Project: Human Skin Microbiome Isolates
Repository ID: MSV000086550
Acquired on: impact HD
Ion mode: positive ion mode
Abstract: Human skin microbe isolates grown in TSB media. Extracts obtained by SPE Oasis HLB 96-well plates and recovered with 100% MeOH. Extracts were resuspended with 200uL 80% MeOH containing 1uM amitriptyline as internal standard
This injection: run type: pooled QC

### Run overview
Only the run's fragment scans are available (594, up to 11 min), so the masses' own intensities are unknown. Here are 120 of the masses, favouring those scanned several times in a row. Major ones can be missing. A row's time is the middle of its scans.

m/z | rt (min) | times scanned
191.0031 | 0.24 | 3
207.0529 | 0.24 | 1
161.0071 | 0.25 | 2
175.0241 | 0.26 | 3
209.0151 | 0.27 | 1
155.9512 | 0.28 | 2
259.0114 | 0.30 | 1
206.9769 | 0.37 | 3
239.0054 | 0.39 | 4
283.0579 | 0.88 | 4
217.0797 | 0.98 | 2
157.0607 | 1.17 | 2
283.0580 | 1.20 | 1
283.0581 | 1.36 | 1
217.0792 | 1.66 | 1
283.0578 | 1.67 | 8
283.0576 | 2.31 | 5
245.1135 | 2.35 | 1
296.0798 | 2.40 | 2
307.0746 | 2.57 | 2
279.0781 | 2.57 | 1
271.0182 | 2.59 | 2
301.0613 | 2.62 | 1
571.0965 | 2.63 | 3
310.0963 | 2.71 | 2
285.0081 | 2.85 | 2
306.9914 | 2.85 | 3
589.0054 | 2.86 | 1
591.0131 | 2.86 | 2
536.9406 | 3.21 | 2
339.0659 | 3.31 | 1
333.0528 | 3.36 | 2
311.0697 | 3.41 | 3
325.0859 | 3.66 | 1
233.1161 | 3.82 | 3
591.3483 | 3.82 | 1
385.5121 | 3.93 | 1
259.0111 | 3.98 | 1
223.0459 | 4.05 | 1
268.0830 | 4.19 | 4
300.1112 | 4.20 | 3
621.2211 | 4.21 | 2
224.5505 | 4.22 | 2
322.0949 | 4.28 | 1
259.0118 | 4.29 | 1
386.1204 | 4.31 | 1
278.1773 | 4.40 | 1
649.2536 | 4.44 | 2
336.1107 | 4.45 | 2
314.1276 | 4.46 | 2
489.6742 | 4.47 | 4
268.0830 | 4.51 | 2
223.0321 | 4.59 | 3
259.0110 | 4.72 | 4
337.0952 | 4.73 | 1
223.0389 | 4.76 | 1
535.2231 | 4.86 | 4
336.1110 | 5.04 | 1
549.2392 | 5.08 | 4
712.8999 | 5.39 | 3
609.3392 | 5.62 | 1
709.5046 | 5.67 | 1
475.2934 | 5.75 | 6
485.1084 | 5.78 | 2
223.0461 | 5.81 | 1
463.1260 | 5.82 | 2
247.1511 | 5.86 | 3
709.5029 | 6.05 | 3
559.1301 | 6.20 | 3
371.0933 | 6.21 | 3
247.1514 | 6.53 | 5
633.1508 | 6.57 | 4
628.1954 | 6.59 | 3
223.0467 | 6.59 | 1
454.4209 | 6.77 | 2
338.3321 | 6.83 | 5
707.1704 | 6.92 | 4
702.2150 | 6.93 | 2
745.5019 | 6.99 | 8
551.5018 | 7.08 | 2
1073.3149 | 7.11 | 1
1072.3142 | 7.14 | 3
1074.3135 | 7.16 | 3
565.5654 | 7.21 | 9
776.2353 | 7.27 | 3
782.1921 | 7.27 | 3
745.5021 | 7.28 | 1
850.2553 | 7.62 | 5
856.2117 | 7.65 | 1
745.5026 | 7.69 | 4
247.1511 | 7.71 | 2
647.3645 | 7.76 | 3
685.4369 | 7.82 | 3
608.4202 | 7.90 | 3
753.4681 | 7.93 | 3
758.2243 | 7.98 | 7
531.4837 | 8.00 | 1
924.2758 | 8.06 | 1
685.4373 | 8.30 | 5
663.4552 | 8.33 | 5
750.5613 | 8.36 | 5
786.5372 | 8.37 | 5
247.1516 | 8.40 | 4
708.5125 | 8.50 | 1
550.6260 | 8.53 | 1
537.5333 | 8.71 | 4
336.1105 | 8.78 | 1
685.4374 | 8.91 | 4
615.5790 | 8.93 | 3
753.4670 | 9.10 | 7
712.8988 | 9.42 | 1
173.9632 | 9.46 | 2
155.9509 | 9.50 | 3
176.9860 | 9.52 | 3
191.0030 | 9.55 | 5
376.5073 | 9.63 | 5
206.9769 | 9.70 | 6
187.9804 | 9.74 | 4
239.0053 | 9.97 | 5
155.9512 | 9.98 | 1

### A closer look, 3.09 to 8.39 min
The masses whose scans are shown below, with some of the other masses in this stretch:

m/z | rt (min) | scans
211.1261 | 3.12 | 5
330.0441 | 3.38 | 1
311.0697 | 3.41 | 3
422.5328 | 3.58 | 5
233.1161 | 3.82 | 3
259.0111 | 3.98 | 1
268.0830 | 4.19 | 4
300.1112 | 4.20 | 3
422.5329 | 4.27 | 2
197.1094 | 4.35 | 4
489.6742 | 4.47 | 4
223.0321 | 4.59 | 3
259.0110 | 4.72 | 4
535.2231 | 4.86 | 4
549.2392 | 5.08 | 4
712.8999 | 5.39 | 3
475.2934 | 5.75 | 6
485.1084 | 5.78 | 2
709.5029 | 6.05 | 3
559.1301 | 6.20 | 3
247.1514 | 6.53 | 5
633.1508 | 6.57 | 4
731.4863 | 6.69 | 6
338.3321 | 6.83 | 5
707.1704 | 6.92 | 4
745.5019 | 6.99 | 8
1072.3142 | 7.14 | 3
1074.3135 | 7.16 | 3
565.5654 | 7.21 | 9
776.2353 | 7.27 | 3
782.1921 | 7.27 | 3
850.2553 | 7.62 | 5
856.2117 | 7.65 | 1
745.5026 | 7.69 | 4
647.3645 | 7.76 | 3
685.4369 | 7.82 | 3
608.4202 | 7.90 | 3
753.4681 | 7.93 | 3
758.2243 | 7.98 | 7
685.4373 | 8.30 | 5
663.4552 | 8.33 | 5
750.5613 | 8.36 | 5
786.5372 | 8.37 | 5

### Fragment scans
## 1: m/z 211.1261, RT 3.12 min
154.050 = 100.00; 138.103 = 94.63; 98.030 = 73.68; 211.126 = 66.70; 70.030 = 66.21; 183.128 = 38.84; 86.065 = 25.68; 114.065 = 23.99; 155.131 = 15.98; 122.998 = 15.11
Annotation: No formula scored well. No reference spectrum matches.

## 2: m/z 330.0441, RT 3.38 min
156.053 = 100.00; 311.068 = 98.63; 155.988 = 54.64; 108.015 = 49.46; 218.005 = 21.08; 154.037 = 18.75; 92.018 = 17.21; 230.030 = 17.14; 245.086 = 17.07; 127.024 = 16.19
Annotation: No formula scored well. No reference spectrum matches.

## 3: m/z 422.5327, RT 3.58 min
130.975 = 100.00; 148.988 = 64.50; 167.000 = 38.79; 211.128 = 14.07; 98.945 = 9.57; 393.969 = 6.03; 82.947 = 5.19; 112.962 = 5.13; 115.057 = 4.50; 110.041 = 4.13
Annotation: Likely inorganic or metal-containing ion.

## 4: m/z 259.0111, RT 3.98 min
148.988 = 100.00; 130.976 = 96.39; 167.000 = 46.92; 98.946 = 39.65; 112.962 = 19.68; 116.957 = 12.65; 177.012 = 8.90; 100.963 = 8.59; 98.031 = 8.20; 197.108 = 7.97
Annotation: Likely inorganic or metal-containing ion. This scan alone may not settle the call.

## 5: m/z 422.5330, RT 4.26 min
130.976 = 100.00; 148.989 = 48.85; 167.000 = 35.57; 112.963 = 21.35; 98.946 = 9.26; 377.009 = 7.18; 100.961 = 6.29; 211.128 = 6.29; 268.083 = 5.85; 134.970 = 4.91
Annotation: Likely inorganic or metal-containing ion.

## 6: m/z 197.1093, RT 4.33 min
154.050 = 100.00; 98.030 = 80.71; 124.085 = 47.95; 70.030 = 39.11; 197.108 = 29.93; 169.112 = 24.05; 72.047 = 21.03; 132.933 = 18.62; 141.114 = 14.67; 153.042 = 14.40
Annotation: No formula scored well. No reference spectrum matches.

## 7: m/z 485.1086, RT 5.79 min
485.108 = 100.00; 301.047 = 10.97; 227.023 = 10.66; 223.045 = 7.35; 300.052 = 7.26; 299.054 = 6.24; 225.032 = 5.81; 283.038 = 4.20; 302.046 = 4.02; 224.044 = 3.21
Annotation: Likely siloxane background ion. This scan alone may not settle the call.

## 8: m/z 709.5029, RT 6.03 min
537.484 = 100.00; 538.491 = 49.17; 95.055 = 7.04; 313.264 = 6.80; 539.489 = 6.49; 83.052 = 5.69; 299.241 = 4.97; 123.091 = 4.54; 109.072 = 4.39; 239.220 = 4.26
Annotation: The ion is C37H74O10P+. This scan alone may not settle the call.

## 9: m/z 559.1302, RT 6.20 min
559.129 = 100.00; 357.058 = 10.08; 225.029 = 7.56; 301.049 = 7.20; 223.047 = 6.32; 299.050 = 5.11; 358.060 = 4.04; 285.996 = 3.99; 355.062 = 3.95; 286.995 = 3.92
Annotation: Tentative composition C26H25ClN6NaO3S+. This scan alone may not settle the call.
Ranked candidates for C26H25ClN6O3S [M+Na]+:
- N#CCCN(C1CCCC1)S(=O)(=O)c1ccc(Nc2ncc3c(n2)-c2ccc(Cl)cc2NC(=O)C3)cc1, p=0.08
- [C-]#[N+]CCN(C1CCCC1)S(=O)(=O)c1ccc(Nc2ncc3c(n2)-c2ccc(Cl)cc2NC(=O)C3)cc1, p=0.03
- other, p=0.89
Peaks:
- 559.129 precursor
- 357.058 C22H13O3S+
- 223.047 C6H9ClN6Na+

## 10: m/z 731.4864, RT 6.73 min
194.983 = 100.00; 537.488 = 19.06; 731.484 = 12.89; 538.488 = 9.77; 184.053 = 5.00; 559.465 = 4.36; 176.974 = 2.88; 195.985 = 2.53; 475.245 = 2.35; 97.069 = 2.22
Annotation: Tentative composition C37H73NaO10P+.
Peaks:
- 731.484 precursor
- 537.488 C34H65O4+

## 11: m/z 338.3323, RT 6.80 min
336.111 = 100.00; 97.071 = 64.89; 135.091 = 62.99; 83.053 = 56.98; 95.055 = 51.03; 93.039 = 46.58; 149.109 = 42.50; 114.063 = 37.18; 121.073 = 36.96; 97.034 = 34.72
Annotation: No formula scored well. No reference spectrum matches.

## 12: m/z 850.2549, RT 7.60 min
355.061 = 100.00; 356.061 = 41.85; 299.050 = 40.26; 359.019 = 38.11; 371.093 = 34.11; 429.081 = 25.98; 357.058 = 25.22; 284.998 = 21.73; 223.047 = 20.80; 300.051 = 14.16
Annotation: Tentative composition C42H44NO18+. This ion alone may not settle the call.
Peaks:
- 429.081 C21H17O10+
- 371.093 C23H15O5+
- 356.061 C14H14NO10+
- 223.047 C10H9NO5+•

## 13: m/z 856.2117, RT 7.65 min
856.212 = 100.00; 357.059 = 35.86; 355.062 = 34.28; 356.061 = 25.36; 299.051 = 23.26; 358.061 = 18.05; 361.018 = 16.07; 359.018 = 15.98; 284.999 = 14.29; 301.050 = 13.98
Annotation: Tentative composition C42H40NaO18+. The selected precursor is its M+1 isotope peak.

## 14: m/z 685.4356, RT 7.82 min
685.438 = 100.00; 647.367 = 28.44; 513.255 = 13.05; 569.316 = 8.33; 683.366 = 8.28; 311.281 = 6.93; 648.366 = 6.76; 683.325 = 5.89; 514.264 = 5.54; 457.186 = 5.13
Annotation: Tentative composition C42H63NaO4P+. This ion alone may not settle the call.

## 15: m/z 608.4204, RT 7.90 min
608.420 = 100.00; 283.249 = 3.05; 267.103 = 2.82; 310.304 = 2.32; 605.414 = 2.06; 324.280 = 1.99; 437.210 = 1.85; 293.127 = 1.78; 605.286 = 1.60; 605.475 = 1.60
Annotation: Tentative composition C31H64NO6P2+. This scan alone may not settle the call.

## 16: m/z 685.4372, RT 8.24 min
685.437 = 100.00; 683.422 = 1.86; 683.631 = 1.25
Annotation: The ion is C42H63NaO4P+. This ion alone may not settle the call.

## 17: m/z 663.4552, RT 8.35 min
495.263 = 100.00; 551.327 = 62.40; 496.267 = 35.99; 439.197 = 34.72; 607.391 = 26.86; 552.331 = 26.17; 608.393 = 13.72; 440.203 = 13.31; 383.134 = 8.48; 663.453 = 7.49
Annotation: C42H63O4P, seen as [M+H]+. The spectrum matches Tris(2,4-di-tert-butylphenyl)phosphate, CC(C)(C)c1cc(C(C)(C)C)ccc1OP(=O)(Oc1ccc(C(C)(C)C)cc1C(C)(C)C)Oc1ccc(C(C)(C)C)cc1C(C)(C)C (MSI level 2). Class: Organic acids and derivatives > Organic phosphoric acids and derivatives.
Peaks:
- 607.391 C38H56O4P+ loss of C4H8
- 551.327 C34H48O4P+

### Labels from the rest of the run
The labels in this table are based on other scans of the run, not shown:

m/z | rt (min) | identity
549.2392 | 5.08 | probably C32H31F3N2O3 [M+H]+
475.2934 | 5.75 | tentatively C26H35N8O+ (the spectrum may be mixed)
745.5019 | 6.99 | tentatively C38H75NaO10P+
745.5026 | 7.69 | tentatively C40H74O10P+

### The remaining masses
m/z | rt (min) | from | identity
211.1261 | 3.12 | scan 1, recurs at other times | no label (perhaps background, or a peak's tail)
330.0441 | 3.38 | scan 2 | no label
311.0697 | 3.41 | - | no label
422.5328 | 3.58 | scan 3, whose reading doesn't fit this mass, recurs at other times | no label (perhaps background, or a peak's tail)
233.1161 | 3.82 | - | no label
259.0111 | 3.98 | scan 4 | probably an inorganic or metal-containing ion
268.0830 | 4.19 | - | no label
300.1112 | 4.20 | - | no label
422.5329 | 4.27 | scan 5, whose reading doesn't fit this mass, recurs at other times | no label (perhaps background, or a peak's tail)
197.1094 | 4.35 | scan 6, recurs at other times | no label (perhaps background, or a peak's tail)
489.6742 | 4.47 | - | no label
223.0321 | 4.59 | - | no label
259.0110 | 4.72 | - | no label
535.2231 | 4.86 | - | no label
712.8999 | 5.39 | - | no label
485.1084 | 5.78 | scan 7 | probably a siloxane background ion
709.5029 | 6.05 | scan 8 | probably C37H74O10P+
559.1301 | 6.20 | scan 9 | tentatively C26H25ClN6NaO3S+
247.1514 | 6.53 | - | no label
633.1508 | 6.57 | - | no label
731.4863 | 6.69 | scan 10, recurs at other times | tentatively C37H73NaO10P+ (perhaps background, or a peak's tail)
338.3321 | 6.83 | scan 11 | no label
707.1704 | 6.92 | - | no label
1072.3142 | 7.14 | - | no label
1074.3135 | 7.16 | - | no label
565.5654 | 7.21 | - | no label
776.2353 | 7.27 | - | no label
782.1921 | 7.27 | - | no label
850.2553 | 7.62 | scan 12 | tentatively C42H44NO18+
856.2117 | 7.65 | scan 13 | perhaps an isotope peak of C42H40NaO18+
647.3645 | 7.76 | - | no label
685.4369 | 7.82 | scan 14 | tentatively C42H63NaO4P+
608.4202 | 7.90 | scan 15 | tentatively C31H64NO6P2+
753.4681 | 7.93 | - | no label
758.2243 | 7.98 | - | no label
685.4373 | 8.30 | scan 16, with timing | probably [M+Na]+ of the molecule that gives 663.4552 (putatively Tris(2,4-di-tert-butylphenyl)phosphate), usually a lab contaminant
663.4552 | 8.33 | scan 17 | putatively Tris(2,4-di-tert-butylphenyl)phosphate, C42H63O4P [M+H]+, usually a lab contaminant
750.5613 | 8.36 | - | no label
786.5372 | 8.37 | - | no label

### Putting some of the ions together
- At 8.33 min, 2 masses probably come from one molecule, putatively Tris(2,4-di-tert-butylphenyl)phosphate (C42H63O4P), usually a lab contaminant: 663.4552 [M+H]+ and 685.4373 [M+Na]+.